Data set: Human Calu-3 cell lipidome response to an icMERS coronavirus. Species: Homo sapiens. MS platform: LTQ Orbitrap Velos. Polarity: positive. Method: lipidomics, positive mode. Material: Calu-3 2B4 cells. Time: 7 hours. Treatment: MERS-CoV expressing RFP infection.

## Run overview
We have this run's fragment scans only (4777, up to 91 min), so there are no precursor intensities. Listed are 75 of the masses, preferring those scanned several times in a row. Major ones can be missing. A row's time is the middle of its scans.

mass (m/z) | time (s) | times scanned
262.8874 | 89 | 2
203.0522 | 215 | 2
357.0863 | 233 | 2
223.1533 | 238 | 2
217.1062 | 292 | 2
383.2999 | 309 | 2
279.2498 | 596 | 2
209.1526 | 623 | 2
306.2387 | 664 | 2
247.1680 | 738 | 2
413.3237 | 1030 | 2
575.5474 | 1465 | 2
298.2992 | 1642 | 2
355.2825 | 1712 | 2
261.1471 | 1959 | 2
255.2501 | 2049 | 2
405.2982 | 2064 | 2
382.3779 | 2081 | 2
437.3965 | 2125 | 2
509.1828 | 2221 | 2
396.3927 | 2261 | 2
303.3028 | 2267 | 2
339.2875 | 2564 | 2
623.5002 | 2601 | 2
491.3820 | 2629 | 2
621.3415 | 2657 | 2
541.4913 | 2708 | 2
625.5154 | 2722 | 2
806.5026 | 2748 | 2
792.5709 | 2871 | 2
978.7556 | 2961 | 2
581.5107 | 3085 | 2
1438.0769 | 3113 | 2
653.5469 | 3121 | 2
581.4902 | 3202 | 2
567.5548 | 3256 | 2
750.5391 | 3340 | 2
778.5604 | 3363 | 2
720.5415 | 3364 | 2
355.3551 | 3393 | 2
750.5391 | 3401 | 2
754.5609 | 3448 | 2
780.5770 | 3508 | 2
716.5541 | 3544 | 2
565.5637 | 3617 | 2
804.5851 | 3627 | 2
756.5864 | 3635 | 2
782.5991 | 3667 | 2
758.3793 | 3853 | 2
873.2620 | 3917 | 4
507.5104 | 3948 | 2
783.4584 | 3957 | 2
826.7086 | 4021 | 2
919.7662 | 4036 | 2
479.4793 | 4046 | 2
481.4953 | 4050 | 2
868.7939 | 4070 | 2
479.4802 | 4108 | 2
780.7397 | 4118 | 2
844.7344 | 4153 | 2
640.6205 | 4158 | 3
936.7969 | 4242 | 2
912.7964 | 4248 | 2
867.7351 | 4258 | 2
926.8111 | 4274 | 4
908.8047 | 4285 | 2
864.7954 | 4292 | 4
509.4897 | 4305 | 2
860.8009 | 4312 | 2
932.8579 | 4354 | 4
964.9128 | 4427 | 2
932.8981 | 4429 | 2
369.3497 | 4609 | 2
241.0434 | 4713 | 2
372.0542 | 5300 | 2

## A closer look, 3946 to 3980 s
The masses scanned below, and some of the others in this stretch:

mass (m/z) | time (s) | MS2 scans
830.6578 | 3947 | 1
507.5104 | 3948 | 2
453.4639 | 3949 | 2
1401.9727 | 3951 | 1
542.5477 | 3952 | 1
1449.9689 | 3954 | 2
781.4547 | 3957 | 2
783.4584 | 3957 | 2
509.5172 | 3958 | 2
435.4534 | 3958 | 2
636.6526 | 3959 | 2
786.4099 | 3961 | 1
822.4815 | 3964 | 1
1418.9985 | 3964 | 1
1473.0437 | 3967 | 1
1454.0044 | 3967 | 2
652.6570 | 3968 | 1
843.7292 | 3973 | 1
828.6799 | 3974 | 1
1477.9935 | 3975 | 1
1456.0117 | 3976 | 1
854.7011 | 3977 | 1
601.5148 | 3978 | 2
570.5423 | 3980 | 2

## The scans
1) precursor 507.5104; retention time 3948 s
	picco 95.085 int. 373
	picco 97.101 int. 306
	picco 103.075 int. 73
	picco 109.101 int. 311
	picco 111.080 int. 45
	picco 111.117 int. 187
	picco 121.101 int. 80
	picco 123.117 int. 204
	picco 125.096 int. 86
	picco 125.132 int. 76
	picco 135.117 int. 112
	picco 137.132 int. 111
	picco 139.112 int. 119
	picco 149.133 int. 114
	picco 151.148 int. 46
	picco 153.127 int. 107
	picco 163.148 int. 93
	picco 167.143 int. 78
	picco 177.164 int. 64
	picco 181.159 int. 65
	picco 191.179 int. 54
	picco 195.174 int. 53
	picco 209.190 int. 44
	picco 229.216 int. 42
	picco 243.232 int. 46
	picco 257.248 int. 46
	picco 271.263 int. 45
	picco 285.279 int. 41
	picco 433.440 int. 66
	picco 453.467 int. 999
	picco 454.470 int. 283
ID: Formula candidates: C34H67O2+, score 0.88. If C34H67O2+: fragments: 453.467 C30H61O2+, 433.440 C30H57O+, 285.279 C18H37O2+, 271.263 C17H35O2+, 257.248 C16H33O2+, 243.232 C15H31O2+, 229.216 C14H29O2+, 209.190 C14H25O+, 195.174 C13H23O+, 191.179 C14H23+, 181.159 C12H21O+, 177.164 C13H21+, 167.143 C11H19O+, 163.148 C12H19+, 153.127 C10H17O+, 151.148 C11H19+, 149.133 C11H17+, 139.112 C9H15O+, 137.132 C10H17+, 135.117 C10H15+, 125.132 C9H17+, 125.096 C8H13O+, 123.117 C9H15+, 121.101 C9H13+, 111.117 C8H15+, 111.080 C7H11O+, 109.101 C8H13+, 103.075 C5H11O2+, 97.101 C7H13+, 95.085 C7H11+.

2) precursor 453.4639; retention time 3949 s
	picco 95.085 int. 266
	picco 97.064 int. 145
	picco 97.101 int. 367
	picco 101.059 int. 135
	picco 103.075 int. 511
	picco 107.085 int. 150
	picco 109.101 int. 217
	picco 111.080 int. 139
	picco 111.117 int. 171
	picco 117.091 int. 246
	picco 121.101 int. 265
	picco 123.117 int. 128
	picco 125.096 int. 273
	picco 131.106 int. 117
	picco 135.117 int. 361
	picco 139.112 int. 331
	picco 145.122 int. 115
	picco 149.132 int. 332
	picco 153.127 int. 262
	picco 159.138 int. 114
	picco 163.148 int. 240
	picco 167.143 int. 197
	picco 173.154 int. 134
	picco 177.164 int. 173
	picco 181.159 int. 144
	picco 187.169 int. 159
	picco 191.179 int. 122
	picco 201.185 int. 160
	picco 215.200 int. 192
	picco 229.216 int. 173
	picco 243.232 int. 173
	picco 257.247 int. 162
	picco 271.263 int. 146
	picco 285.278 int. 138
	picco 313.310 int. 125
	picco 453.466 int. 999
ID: Best ion formula, uncertain: C30H61O2+. Confidence 0.81. Class: Fatty Acyls.
Annotated peaks:
  453.466: C30H61O2+ (precursor)
  313.310: C20H41O2+
  285.278: C18H37O2+
  271.263: C17H35O2+
  257.247: C16H33O2+
  243.232: C15H31O2+
  229.216: C14H29O2+
  215.200: C13H27O2+
  201.185: C12H25O2+
  191.179: C14H23+
  187.169: C11H23O2+
  181.159: C12H21O+
  177.164: C13H21+
  173.154: C10H21O2+
  167.143: C11H19O+
  163.148: C12H19+
  159.138: C9H19O2+
  153.127: C10H17O+
  149.132: C11H17+
  145.122: C8H17O2+
  139.112: C9H15O+
  135.117: C10H15+
  131.106: C7H15O2+
  125.096: C8H13O+
  123.117: C9H15+
  121.101: C9H13+
  117.091: C6H13O2+
  111.117: C8H15+
  111.080: C7H11O+
  109.101: C8H13+
  107.085: C8H11+
  103.075: C5H11O2+
  101.059: C5H9O2+
  97.101: C7H13+
  97.064: C6H9O+
  95.085: C7H11+

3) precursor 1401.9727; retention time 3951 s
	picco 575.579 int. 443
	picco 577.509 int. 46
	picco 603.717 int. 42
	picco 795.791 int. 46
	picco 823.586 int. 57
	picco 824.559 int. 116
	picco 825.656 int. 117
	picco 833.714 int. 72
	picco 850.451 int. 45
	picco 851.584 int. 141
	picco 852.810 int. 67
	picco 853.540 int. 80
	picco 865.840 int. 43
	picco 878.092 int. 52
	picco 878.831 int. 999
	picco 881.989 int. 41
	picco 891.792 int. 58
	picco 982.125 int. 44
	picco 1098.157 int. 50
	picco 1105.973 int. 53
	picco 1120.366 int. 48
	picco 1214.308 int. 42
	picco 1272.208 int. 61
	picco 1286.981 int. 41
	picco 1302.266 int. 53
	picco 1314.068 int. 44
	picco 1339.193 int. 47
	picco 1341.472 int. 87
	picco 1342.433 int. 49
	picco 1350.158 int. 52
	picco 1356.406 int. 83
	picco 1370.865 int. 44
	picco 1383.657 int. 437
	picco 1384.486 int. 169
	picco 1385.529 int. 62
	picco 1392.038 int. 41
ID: Best ion formula, uncertain: C77H143O17P2+. Another ion of the same compound would help confirm this. Much of the strong signal is not assigned to this ion.

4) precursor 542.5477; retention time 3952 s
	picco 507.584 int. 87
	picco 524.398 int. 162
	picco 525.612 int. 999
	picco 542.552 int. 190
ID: Best ion formula, uncertain: C34H72NO3+. This scan alone may not settle the call. Much of the strong signal is not assigned to this ion.

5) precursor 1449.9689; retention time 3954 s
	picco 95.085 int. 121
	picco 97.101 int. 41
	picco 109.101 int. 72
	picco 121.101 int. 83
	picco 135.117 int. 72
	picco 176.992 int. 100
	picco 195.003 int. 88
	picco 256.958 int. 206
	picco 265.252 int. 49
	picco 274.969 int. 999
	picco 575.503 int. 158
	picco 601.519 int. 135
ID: Best ion formula, uncertain: C79H144NaO17P2+. Confidence 0.64.
Annotated peaks:
  274.969: C3H10NaO9P2+
  265.252: C18H33O+
  256.958: C3H8NaO8P2+
  195.003: C3H9NaO6P+
  176.992: C3H7NaO5P+
  135.117: C10H15+
  121.101: C9H13+
  109.101: C8H13+
  97.101: C7H13+
  95.085: C7H11+

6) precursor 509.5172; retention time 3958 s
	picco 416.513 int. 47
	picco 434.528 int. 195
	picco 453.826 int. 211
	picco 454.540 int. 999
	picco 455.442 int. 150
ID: Reads as inorganic or metal-containing ion. Confidence 0.80.

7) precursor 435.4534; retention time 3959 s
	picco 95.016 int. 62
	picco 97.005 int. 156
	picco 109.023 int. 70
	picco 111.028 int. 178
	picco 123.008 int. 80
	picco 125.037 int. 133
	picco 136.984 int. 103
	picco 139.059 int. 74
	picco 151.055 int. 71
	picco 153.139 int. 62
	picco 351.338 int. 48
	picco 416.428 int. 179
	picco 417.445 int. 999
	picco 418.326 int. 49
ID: Best ion formula, uncertain: C30H59O+. Confidence 0.59.
Ranked candidates for C30H58O [M+H]+:
  triaconta-21,24-dien-11-ol, CCCCCC=CCC=CCCCCCCCCCC(O)CCCCCCCCCC: 15%
  triaconta-21,24-dien-13-ol, CCCCCC=CCC=CCCCCCCCC(O)CCCCCCCCCCCC: 12%
  not listed: 73%
Annotated peaks:
  417.445: C30H57+ (H2O lost)

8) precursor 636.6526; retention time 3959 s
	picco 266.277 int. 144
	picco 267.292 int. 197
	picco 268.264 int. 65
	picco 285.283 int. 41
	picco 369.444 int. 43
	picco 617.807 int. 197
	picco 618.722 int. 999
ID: Reads as inorganic or metal-containing ion. Confidence 0.80.

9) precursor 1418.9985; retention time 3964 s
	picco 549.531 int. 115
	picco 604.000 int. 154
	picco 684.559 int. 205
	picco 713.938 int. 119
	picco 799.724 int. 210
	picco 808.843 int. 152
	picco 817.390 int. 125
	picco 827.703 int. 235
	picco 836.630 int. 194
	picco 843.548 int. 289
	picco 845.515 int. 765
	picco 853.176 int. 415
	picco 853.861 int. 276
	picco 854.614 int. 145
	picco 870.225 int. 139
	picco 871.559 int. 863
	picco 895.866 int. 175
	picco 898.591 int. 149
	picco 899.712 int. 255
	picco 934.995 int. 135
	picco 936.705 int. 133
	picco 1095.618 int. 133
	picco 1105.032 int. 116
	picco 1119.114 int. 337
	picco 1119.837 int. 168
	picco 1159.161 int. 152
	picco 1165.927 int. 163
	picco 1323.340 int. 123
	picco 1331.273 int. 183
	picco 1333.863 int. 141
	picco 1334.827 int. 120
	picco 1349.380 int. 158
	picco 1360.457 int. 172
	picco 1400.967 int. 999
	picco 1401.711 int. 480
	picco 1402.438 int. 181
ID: Best ion formula, uncertain: C77H146NO17P2+. Much of the strong signal is not assigned to this ion.

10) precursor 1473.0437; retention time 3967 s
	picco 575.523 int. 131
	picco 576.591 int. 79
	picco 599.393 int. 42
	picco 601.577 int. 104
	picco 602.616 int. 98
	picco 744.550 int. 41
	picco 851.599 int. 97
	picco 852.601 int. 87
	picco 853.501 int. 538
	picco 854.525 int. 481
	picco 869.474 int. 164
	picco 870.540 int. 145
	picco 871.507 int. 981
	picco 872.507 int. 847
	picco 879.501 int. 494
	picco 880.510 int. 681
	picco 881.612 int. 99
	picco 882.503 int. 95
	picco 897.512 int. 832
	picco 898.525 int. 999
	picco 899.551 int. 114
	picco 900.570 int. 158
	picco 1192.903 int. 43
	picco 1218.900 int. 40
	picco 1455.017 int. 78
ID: Best ion formula, uncertain: C81H152NO17P2+. This scan alone may not settle the call. Much of the strong signal is not assigned to this ion.

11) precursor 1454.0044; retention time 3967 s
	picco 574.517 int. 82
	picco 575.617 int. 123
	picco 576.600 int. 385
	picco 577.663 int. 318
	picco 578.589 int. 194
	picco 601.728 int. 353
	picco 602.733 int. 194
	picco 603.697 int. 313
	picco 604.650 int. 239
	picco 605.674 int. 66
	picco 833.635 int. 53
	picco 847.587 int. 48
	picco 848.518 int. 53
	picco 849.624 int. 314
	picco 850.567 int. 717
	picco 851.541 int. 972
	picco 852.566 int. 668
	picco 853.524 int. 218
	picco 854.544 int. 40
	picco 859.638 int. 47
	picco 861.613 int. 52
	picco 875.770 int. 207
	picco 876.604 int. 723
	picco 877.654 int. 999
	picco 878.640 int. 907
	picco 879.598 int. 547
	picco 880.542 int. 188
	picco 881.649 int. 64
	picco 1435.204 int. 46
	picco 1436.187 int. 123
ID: Best ion formula, uncertain: C81H147O17P2+. Another ion of the same compound would help confirm this. Much of the strong signal is not assigned to this ion.

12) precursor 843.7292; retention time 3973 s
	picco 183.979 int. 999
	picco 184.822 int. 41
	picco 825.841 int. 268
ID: Best ion formula, uncertain: C49H100N2O6P+.

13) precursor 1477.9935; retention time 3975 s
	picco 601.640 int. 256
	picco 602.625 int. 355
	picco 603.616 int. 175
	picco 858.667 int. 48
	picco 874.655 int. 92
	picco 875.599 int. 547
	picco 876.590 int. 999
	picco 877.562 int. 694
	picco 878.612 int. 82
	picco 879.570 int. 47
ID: Best ion formula, uncertain: C81H148NaO17P2+. This scan alone may not settle the call. Much of the strong signal is not assigned to this ion.

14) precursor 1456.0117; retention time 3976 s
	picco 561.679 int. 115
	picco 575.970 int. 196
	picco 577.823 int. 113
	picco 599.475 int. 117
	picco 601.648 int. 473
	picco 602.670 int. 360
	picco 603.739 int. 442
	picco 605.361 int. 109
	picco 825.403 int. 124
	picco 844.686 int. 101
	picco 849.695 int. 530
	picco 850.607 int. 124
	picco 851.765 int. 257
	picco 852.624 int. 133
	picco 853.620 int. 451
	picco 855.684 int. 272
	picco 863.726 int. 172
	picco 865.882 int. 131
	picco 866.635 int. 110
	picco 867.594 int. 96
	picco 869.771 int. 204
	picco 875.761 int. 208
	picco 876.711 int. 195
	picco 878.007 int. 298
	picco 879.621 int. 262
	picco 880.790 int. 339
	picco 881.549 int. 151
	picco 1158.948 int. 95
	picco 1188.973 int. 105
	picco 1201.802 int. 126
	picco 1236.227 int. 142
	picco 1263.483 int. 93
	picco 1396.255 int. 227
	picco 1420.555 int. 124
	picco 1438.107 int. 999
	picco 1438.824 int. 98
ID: Best ion formula, uncertain: C81H149O17P2+. Another ion of the same compound would help confirm this. Much of the strong signal is not assigned to this ion.

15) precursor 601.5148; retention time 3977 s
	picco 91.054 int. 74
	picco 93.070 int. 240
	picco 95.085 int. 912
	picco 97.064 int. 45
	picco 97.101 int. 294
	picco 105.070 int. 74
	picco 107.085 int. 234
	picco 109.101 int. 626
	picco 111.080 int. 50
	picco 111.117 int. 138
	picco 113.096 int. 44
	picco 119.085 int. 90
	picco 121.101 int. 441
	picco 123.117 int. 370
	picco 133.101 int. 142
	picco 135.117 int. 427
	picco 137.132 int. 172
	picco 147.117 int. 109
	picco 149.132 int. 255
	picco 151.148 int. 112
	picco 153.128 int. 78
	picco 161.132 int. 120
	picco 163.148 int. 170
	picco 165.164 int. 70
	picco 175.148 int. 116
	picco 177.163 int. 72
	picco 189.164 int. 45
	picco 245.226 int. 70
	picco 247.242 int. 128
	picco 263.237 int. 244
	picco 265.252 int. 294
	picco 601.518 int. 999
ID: C39H69O4+; most likely C39H70O5 as [M+H-H2O]+. No structure assigned. Confidence 0.84.
Annotated peaks:
  601.518: C39H69O4+ (precursor)
  265.252: C18H33O+
  263.237: C18H31O+
  247.242: C18H31+
  245.226: C18H29+
  189.164: C14H21+
  177.163: C13H21+
  175.148: C13H19+
  165.164: C12H21+
  163.148: C12H19+
  161.132: C12H17+
  153.128: C10H17O+
  151.148: C11H19+
  149.132: C11H17+
  147.117: C11H15+
  137.132: C10H17+
  135.117: C10H15+
  133.101: C10H13+
  123.117: C9H15+
  121.101: C9H13+
  119.085: C9H11+
  113.096: C7H13O+
  111.117: C8H15+
  111.080: C7H11O+
  109.101: C8H13+
  107.085: C8H11+
  105.070: C8H9+
  97.101: C7H13+
  97.064: C6H9O+
  95.085: C7H11+
  93.070: C7H9+
  91.054: C7H7+

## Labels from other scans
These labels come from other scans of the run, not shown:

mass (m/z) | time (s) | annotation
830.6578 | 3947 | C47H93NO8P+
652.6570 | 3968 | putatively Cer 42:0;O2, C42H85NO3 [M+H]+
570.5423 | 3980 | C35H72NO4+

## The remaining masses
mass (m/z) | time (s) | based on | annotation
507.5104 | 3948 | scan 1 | unassigned
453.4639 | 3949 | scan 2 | tentatively C30H61O2+
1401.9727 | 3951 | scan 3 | tentatively C77H143O17P2+ (the spectrum may be mixed)
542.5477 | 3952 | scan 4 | tentatively C34H72NO3+ (the spectrum may be mixed)
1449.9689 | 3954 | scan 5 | tentatively C79H144NaO17P2+
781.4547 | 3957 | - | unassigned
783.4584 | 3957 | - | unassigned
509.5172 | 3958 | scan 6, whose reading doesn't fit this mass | unassigned
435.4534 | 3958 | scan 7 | tentatively C30H59O+
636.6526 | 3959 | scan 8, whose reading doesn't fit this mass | unassigned
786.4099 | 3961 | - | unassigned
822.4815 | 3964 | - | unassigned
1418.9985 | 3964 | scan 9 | tentatively C77H146NO17P2+ (the spectrum may be mixed)
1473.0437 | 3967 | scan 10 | tentatively C81H152NO17P2+ (the spectrum may be mixed)
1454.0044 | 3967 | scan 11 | tentatively C81H147O17P2+ (the spectrum may be mixed)
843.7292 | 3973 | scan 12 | tentatively C49H100N2O6P+
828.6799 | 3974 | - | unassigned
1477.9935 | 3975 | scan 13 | tentatively C81H148NaO17P2+ (the spectrum may be mixed)
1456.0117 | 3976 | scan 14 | tentatively C81H149O17P2+ (the spectrum may be mixed)
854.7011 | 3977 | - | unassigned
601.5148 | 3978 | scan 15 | probably C39H70O5 [M+H-H2O]+